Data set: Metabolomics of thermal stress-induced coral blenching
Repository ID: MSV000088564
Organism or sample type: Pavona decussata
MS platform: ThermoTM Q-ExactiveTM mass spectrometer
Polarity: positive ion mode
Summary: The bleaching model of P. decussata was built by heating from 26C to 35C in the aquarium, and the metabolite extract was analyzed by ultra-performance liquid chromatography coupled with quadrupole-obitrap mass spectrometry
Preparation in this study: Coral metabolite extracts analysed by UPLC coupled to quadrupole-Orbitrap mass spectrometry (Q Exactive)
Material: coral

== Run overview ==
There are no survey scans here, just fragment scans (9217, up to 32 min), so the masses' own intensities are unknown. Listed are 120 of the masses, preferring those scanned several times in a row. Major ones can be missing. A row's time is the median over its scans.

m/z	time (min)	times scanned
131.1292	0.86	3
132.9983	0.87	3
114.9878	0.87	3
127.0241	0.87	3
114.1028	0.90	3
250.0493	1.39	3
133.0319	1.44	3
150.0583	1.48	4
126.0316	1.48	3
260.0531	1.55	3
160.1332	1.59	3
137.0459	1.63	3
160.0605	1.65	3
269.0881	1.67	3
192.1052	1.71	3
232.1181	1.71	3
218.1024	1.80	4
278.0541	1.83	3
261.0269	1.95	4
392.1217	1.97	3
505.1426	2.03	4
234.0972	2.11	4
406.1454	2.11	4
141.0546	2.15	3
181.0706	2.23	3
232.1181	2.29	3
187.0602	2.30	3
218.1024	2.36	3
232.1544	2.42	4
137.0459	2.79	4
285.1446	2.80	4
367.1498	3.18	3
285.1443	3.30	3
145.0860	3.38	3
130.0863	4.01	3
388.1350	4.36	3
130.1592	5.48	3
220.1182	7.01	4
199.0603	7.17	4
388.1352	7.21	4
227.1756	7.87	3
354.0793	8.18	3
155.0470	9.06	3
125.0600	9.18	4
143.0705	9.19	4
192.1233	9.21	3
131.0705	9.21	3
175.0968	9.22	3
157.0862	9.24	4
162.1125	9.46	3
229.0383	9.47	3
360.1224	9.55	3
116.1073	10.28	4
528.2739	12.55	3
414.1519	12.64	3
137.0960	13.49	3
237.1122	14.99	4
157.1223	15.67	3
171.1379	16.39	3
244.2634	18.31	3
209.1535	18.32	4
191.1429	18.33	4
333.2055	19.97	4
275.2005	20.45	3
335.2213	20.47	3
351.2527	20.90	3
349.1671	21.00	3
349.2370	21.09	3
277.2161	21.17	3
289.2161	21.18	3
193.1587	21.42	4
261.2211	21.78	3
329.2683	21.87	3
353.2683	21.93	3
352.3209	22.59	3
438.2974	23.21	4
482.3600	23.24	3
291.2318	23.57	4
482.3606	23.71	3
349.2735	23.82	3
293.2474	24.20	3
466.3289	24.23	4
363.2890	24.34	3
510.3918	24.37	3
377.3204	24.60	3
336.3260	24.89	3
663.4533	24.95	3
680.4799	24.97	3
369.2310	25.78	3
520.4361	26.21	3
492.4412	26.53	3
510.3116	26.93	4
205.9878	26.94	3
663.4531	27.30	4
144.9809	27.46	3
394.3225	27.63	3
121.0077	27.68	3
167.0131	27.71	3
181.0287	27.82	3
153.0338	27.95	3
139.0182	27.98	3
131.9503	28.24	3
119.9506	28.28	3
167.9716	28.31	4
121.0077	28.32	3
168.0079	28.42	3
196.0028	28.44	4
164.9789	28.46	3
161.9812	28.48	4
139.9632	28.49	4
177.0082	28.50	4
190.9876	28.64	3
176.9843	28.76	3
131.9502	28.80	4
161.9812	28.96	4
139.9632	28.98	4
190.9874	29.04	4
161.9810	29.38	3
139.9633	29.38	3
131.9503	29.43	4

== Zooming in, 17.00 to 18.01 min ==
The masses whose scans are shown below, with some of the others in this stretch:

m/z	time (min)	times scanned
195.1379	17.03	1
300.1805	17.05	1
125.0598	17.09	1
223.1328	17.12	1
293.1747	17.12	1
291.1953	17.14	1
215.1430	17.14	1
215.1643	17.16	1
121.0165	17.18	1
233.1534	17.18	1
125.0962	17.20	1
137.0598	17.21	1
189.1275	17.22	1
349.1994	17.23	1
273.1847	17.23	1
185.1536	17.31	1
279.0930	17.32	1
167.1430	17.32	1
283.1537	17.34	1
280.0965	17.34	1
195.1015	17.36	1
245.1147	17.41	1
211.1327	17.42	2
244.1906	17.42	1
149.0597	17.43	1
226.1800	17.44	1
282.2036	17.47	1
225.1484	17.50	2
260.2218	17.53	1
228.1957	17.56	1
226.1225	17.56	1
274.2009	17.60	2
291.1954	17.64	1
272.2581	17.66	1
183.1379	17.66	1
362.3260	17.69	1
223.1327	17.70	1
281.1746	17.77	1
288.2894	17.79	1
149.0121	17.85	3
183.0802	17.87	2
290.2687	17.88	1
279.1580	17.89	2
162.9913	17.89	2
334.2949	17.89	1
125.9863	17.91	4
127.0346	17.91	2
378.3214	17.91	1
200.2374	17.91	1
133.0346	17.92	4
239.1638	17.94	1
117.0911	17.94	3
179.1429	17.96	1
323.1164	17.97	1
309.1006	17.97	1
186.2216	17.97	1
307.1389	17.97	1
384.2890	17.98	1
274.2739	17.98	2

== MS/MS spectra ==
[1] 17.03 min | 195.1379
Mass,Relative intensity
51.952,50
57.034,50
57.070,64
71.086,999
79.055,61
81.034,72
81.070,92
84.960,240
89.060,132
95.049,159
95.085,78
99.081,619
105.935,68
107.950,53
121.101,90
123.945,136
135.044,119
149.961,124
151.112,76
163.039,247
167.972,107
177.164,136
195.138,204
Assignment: The ion is C12H19O2+. Confidence 0.99.
Peak formulas, by exact mass:
- m/z 195.138 precursor
- m/z 151.112 C10H15O+ (C2H4O lost)
- m/z 121.101 C9H13+ (C3H6O2 lost)
- m/z 99.081 C6H11O+ (C6H8O lost)
- m/z 95.085 C7H11+
- m/z 95.049 C6H7O+
- m/z 81.070 C6H9+
- m/z 81.034 C5H5O+
- m/z 79.055 C6H7+
- m/z 71.086 C5H11+
- m/z 57.070 C4H9+
- m/z 57.034 C3H5O+

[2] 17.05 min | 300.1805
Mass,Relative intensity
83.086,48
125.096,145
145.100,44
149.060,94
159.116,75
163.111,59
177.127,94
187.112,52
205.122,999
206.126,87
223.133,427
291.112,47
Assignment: Likely formula C15H22O5 ([M+NH4]+, ion C15H26NO5+). Confidence 0.99.
Peak formulas, by exact mass:
- m/z 223.133 C13H19O3+ (C2H7NO2 lost)
- m/z 205.122 C13H17O2+
- m/z 187.112 C13H15O+
- m/z 177.127 C12H17O+
- m/z 159.116 C12H15+
- m/z 149.060 C9H9O2+
- m/z 125.096 C8H13O+
- m/z 83.086 C6H11+

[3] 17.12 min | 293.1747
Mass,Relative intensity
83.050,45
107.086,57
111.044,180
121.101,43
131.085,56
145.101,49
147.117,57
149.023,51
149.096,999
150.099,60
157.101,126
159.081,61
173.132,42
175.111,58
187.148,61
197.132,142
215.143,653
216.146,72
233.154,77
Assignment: The ion is C17H25O4+. Confidence 0.99.
Peak formulas, by exact mass:
- m/z 233.154 C15H21O2+ (C2H4O2 lost)
- m/z 215.143 C15H19O+ (C2H6O3 lost)
- m/z 197.132 C15H17+
- m/z 187.148 C14H19+
- m/z 173.132 C13H17+
- m/z 159.081 C11H11O+
- m/z 157.101 C12H13+
- m/z 149.096 C10H13O+
- m/z 149.023 C8H5O3+
- m/z 147.117 C11H15+
- m/z 145.101 C11H13+
- m/z 131.085 C10H11+
- m/z 121.101 C9H13+
- m/z 111.044 C6H7O2+
- m/z 107.086 C8H11+
- m/z 83.050 C5H7O+

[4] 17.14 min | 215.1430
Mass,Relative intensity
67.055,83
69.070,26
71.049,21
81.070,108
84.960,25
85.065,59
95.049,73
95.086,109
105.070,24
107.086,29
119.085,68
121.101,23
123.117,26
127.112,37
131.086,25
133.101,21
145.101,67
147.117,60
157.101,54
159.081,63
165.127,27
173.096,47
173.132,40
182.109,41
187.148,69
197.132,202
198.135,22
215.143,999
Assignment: The ion is C15H19O+. Confidence 1.00.
Peak formulas, by exact mass:
- m/z 215.143 precursor
- m/z 197.132 C15H17+ (H2O lost)
- m/z 187.148 C14H19+ (CO lost)
- m/z 182.109 C14H14+•
- m/z 173.132 C13H17+ (C2H2O lost)
- m/z 173.096 C12H13O+ (C3H6 lost)
- m/z 165.127 C11H17O+ (C4H2 lost)
- m/z 159.081 C11H11O+ (C4H8 lost)
- m/z 157.101 C12H13+ (C3H6O lost)
- m/z 147.117 C11H15+ (C4H4O lost)
- m/z 145.101 C11H13+ (C4H6O lost)
- m/z 133.101 C10H13+ (C5H6O lost)
- m/z 131.086 C10H11+ (C5H8O lost)
- m/z 127.112 C8H15O+ (C7H4 lost)
- m/z 123.117 C9H15+ (C6H4O lost)
- m/z 121.101 C9H13+ (C6H6O lost)
- m/z 119.085 C9H11+ (C6H8O lost)
- m/z 107.086 C8H11+
- m/z 105.070 C8H9+
- m/z 95.086 C7H11+
- m/z 95.049 C6H7O+
- m/z 85.065 C5H9O+
- m/z 81.070 C6H9+
- m/z 71.049 C4H7O+
- m/z 69.070 C5H9+
- m/z 67.055 C5H7+

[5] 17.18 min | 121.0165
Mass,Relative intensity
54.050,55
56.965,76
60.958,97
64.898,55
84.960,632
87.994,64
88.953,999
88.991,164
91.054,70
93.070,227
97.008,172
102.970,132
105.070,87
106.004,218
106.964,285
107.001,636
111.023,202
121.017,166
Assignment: Mass differences fit CH4O to 88.991.

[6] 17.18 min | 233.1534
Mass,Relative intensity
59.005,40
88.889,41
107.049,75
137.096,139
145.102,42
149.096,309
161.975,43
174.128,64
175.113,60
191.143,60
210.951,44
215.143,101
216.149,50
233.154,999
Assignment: The ion is C15H21O2+. Confidence 1.00.
Peak formulas, by exact mass:
- m/z 233.154 precursor
- m/z 215.143 C15H19O+ (H2O lost)
- m/z 191.143 C13H19O+ (C2H2O lost)
- m/z 175.113 C12H15O+ (C3H6O lost)
- m/z 149.096 C10H13O+ (C5H8O lost)
- m/z 145.102 C11H13+ (C4H8O2 lost)
- m/z 137.096 C9H13O+ (C6H8O lost)
- m/z 107.049 C7H7O+

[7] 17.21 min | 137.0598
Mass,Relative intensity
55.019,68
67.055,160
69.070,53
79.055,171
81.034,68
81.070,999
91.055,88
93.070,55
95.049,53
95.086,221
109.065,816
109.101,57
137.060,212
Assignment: The ion is C8H9O2+. Confidence 1.00.
Peak formulas, by exact mass:
- m/z 137.060 precursor
- m/z 109.065 C7H9O+ (CO lost)
- m/z 95.049 C6H7O+ (C2H2O lost)
- m/z 93.070 C7H9+ (CO2 lost)
- m/z 91.055 C7H7+ (CH2O2 lost)
- m/z 81.070 C6H9+ (C2O2 lost)
- m/z 81.034 C5H5O+ (C3H4O lost)
- m/z 79.055 C6H7+ (C2H2O2 lost)
- m/z 67.055 C5H7+ (C3H2O2 lost)
- m/z 55.019 C3H3O+ (C5H6O lost)

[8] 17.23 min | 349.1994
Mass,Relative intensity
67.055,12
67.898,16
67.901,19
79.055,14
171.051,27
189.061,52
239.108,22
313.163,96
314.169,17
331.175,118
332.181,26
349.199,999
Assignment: Fragments with one fitting formula: 79.055 C6H7+, 67.055 C5H7+.

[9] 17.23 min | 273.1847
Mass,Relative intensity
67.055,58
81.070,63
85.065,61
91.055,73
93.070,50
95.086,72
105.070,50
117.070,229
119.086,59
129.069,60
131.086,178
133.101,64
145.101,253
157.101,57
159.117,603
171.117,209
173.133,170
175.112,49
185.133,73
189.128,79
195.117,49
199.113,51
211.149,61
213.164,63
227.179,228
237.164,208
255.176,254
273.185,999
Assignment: The ion is C18H25O2+. Confidence 1.00.
Peak formulas, by exact mass:
- m/z 273.185 precursor
- m/z 255.176 C18H23O+ (H2O lost)
- m/z 237.164 C18H21+ (2 H2O lost)
- m/z 213.164 C16H21+ (C2H4O2 lost)
- m/z 211.149 C16H19+ (C2H6O2 lost)
- m/z 199.113 C14H15O+ (C4H10O lost)
- m/z 195.117 C15H15+
- m/z 189.128 C13H17O+ (C5H8O lost)
- m/z 185.133 C14H17+ (C4H8O2 lost)
- m/z 175.112 C12H15O+ (C6H10O lost)
- m/z 173.133 C13H17+
- m/z 171.117 C13H15+
- m/z 159.117 C12H15+
- m/z 157.101 C12H13+
- m/z 145.101 C11H13+
- m/z 133.101 C10H13+
- m/z 131.086 C10H11+
- m/z 129.069 C10H9+
- m/z 119.086 C9H11+
- m/z 117.070 C9H9+
- m/z 105.070 C8H9+
- m/z 95.086 C7H11+
- m/z 93.070 C7H9+
- m/z 91.055 C7H7+
- m/z 85.065 C5H9O+
- m/z 81.070 C6H9+
- m/z 67.055 C5H7+

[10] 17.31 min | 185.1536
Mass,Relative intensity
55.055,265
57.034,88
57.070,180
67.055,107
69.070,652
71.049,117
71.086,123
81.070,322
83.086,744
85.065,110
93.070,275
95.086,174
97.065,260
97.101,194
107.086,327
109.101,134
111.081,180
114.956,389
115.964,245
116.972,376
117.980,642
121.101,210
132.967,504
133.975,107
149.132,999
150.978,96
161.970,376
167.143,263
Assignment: Likely formula C11H20O2 ([M+H]+, ion C11H21O2+). Confidence 0.93.
Peak formulas, by exact mass:
- m/z 167.143 C11H19O+ (H2O lost)
- m/z 149.132 C11H17+ (2 H2O lost)
- m/z 121.101 C9H13+
- m/z 111.081 C7H11O+ (C4H10O lost)
- m/z 109.101 C8H13+ (C3H8O2 lost)
- m/z 107.086 C8H11+
- m/z 97.101 C7H13+ (C4H8O2 lost)
- m/z 97.065 C6H9O+ (C5H12O lost)
- m/z 95.086 C7H11+ (C4H10O2 lost)
- m/z 93.070 C7H9+
- m/z 85.065 C5H9O+
- m/z 83.086 C6H11+
- m/z 81.070 C6H9+
- m/z 71.086 C5H11+
- m/z 71.049 C4H7O+
- m/z 69.070 C5H9+
- m/z 67.055 C5H7+
- m/z 57.070 C4H9+
- m/z 57.034 C3H5O+
- m/z 55.055 C4H7+

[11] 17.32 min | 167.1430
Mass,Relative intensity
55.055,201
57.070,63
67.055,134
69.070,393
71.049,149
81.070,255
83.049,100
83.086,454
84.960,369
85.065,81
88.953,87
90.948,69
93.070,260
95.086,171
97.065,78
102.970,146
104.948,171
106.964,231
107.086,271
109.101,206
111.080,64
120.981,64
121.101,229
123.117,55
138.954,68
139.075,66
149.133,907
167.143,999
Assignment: Comes out with scan 10, and the two masses fit one molecule, C11H20O2, as [M+H]+ there and [M+H-H2O]+ here. The ion is then C11H19O+.
Peak formulas, by exact mass:
- m/z 167.143 precursor
- m/z 149.133 C11H17+ (H2O lost)
- m/z 123.117 C9H15+ (C2H4O lost)
- m/z 121.101 C9H13+ (C2H6O lost)
- m/z 111.080 C7H11O+ (C4H8 lost)
- m/z 109.101 C8H13+ (C3H6O lost)
- m/z 107.086 C8H11+ (C3H8O lost)
- m/z 97.065 C6H9O+ (C5H10 lost)
- m/z 95.086 C7H11+ (C4H8O lost)
- m/z 93.070 C7H9+ (C4H10O lost)
- m/z 85.065 C5H9O+ (C6H10 lost)
- m/z 83.086 C6H11+ (C5H8O lost)
- m/z 83.049 C5H7O+ (C6H12 lost)
- m/z 81.070 C6H9+ (C5H10O lost)
- m/z 71.049 C4H7O+ (C7H12 lost)
- m/z 69.070 C5H9+ (C6H10O lost)
- m/z 67.055 C5H7+
- m/z 57.070 C4H9+
- m/z 55.055 C4H7+

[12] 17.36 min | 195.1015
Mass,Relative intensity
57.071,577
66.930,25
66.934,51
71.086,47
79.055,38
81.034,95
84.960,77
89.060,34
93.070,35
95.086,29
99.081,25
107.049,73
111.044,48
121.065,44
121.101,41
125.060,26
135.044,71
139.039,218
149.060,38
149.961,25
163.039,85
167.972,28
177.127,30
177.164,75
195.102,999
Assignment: Likely formula C11H14O3 ([M+H]+, ion C11H15O3+). Confidence 0.96.
Peak formulas, by exact mass:
- m/z 195.102 precursor
- m/z 149.060 C9H9O2+ (C2H6O lost)
- m/z 139.039 C7H7O3+ (C4H8 lost)
- m/z 135.044 C8H7O2+ (C3H8O lost)
- m/z 125.060 C7H9O2+ (C4H6O lost)
- m/z 121.101 C9H13+ (C2H2O3 lost)
- m/z 121.065 C8H9O+ (C3H6O2 lost)
- m/z 111.044 C6H7O2+ (C5H8O lost)
- m/z 107.049 C7H7O+ (C4H8O2 lost)
- m/z 99.081 C6H11O+ (C5H4O2 lost)
- m/z 95.086 C7H11+
- m/z 93.070 C7H9+
- m/z 81.034 C5H5O+
- m/z 79.055 C6H7+
- m/z 71.086 C5H11+
- m/z 57.071 C4H9+

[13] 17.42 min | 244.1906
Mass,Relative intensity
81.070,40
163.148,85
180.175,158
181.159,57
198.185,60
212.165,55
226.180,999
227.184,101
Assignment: Likely formula C13H25NO3 ([M+H]+, ion C13H26NO3+). Confidence 0.96. Class: Fatty Acyls.
Peak formulas, by exact mass:
- m/z 226.180 C13H24NO2+ (H2O lost)
- m/z 212.165 C12H22NO2+ (CH4O lost)
- m/z 198.185 C12H24NO+ (CH2O2 lost)
- m/z 181.159 C12H21O+ (CH5NO2 lost)
- m/z 180.175 C12H22N+ (CH2O2 + H2O lost)
- m/z 163.148 C12H19+
- m/z 81.070 C6H9+
Possible structures for C13H25NO3 [M+H]+ (probability):
- 13-amino-13-oxotridecanoic acid, NC(=O)CCCCCCCCCCCC(=O)O (in silico), p=0.21
- other, p=0.79

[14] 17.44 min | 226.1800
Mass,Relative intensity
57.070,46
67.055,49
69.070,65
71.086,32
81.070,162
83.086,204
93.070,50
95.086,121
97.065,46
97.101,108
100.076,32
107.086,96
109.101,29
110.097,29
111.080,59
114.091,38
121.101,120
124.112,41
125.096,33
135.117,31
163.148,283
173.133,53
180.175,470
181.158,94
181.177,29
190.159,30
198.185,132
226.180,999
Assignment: Comes out with scan 13, and the two masses fit one molecule, C13H25NO3, as [M+H]+ there and [M+H-H2O]+ here. So this ion is probably C13H24NO2+.
Peak formulas, by exact mass:
- m/z 226.180 precursor
- m/z 198.185 C12H24NO+ (CO lost)
- m/z 190.159 C13H20N+ (2 H2O lost)
- m/z 181.158 C12H21O+ (CH3NO lost)
- m/z 180.175 C12H22N+ (CH2O2 lost)
- m/z 173.133 C13H17+ (2 H2O + NH3 lost)
- m/z 163.148 C12H19+ (CH5NO2 lost)
- m/z 135.117 C10H15+ (C3H9NO2 lost)
- m/z 125.096 C8H13O+
- m/z 124.112 C8H14N+
- m/z 121.101 C9H13+
- m/z 114.091 C6H12NO+
- m/z 111.080 C7H11O+
- m/z 110.097 C7H12N+
- m/z 109.101 C8H13+
- m/z 107.086 C8H11+
- m/z 100.076 C5H10NO+
- m/z 97.101 C7H13+
- m/z 97.065 C6H9O+
- m/z 95.086 C7H11+
- m/z 93.070 C7H9+
- m/z 83.086 C6H11+
- m/z 81.070 C6H9+
- m/z 71.086 C5H11+
- m/z 69.070 C5H9+
- m/z 67.055 C5H7+
- m/z 57.070 C4H9+

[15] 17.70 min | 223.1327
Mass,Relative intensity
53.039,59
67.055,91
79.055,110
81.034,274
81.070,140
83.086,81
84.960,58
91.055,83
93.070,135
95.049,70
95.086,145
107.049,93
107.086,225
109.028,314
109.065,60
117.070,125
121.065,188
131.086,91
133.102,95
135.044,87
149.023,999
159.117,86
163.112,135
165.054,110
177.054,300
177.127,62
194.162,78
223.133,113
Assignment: The ion is C13H19O3+. Confidence 0.99.
Peak formulas, by exact mass:
- m/z 223.133 precursor
- m/z 177.127 C12H17O+ (CH2O2 lost)
- m/z 165.054 C9H9O3+ (C4H10 lost)
- m/z 163.112 C11H15O+ (C2H4O2 lost)
- m/z 159.117 C12H15+ (CH2O2 + H2O lost)
- m/z 135.044 C8H7O2+ (C5H12O lost)
- m/z 133.102 C10H13+ (C3H6O3 lost)
- m/z 131.086 C10H11+ (C3H8O3 lost)
- m/z 121.065 C8H9O+
- m/z 117.070 C9H9+
- m/z 109.065 C7H9O+
- m/z 109.028 C6H5O2+
- m/z 107.086 C8H11+
- m/z 107.049 C7H7O+
- m/z 95.086 C7H11+
- m/z 95.049 C6H7O+
- m/z 93.070 C7H9+
- m/z 91.055 C7H7+
- m/z 83.086 C6H11+
- m/z 81.070 C6H9+
- m/z 81.034 C5H5O+
- m/z 79.055 C6H7+
- m/z 67.055 C5H7+
- m/z 53.039 C4H5+

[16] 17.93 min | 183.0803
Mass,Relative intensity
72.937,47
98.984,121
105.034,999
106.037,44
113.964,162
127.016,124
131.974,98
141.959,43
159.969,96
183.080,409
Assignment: [M+H]+ of C13H10O, probably Benzophenone, O=C(c1ccccc1)c1ccccc1. Confidence 0.89. Class: Benzene and substituted derivatives. A better scan would help confirm this.
Peak formulas, by exact mass:
- m/z 183.080 precursor
- m/z 105.034 C7H5O+ benzoyl
Possible structures for C13H10O [M+H]+ (probability):
- Benzophenone, O=C(c1ccccc1)c1ccccc1, p=0.89
- other, p=0.11

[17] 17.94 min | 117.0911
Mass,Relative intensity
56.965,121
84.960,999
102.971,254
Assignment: Ion formula probably C6H13O2+. Some main peaks are unassigned, so the spectrum may be mixed.

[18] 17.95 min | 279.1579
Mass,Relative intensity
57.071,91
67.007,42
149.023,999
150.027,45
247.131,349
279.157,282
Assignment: Ion formula probably C14H24NaO4+.

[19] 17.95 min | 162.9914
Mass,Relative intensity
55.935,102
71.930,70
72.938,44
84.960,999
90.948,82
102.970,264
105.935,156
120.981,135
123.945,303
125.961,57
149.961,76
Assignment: Reads as inorganic or metal-containing ion. Confidence 0.80.

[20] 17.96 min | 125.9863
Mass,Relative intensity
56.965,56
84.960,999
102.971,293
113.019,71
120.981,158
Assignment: Likely calcium adduct ion: CaC3H4NO2+. Confidence 0.65.

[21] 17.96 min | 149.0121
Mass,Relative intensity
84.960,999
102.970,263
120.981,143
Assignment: Likely calcium adduct ion: CaC3H9O4+. Confidence 0.72.

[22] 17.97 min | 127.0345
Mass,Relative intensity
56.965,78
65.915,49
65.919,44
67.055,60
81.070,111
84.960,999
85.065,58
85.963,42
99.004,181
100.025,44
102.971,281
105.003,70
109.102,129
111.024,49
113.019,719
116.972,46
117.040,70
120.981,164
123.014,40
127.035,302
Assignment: Mass differences fit C2H4 to 99.004. Fragments with one fitting formula: 67.055 C5H7+.

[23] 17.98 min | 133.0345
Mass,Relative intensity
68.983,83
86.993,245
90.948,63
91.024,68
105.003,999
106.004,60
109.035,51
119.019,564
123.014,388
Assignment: Likely magnesium adduct ion: MgC3H9O4+. Confidence 0.97.

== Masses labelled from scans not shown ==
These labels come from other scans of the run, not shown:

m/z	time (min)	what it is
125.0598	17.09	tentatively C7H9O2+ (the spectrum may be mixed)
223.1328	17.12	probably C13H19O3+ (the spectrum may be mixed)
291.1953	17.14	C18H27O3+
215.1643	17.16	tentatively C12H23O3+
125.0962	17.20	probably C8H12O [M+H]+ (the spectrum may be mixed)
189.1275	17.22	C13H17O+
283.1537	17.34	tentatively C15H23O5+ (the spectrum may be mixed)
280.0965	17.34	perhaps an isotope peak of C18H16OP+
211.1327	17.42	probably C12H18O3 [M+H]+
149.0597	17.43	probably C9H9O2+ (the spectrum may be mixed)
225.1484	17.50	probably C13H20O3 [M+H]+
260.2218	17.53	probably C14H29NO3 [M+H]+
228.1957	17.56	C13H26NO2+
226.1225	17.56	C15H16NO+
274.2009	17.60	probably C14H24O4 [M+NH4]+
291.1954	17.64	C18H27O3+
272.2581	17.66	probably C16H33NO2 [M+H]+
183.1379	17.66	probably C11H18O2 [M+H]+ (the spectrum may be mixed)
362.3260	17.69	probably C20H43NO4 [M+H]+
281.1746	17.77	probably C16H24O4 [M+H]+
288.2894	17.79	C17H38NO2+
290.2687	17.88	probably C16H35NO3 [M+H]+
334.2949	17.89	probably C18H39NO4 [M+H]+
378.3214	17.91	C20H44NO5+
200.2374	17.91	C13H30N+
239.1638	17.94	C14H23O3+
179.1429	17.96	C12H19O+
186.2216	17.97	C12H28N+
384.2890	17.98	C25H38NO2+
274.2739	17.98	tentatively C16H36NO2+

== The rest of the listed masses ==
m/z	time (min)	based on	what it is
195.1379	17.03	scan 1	C12H19O2+
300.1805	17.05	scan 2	probably C15H22O5 [M+NH4]+
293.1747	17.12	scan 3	C17H25O4+
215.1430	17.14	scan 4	C15H19O+
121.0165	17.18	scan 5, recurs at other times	unknown (perhaps background, or a peak's tail)
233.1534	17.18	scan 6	C15H21O2+
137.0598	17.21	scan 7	C8H9O2+
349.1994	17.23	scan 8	unknown
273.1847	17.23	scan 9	C18H25O2+
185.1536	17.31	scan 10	probably C11H20O2 [M+H]+
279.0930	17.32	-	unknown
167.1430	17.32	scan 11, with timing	probably [M+H-H2O]+ of the molecule that gives 185.1536 (C11H20O2)
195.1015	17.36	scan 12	probably C11H14O3 [M+H]+
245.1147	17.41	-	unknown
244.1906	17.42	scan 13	probably C13H25NO3 [M+H]+
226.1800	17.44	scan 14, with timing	probably [M+H-H2O]+ of the molecule that gives 244.1906 (C13H25NO3)
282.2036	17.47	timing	probably [M+Na]+ of the molecule that gives 260.2218 (C14H29NO3)
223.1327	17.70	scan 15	C13H19O3+
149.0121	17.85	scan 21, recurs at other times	probably a calcium adduct ion (perhaps background, or a peak's tail)
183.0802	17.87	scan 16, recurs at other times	likely Benzophenone, C13H10O [M+H]+, usually a lab contaminant (perhaps background, or a peak's tail)
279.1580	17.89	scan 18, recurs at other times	tentatively C14H24NaO4+ (perhaps background, or a peak's tail)
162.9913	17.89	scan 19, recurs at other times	probably an inorganic or metal-containing ion (perhaps background, or a peak's tail)
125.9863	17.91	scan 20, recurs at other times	probably a calcium adduct ion (perhaps background, or a peak's tail)
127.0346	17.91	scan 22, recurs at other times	unknown (perhaps background, or a peak's tail)
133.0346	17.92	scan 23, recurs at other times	probably a magnesium adduct ion (perhaps background, or a peak's tail)
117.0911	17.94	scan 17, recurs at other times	tentatively C6H13O2+ (the spectrum may be mixed) (perhaps background, or a peak's tail)
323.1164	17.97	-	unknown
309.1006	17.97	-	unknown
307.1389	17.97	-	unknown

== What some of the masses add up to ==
- At 17.31 min, 2 masses probably come from one molecule, C11H20O2: 185.1536 [M+H]+ and 167.1430 [M+H-H2O]+.
- At 17.42 min, 2 masses probably come from one molecule, C13H25NO3: 244.1906 [M+H]+ and 226.1800 [M+H-H2O]+.
- At 17.53 min, 2 masses probably come from one molecule, C14H29NO3: 260.2218 [M+H]+ and 282.2036 [M+Na]+.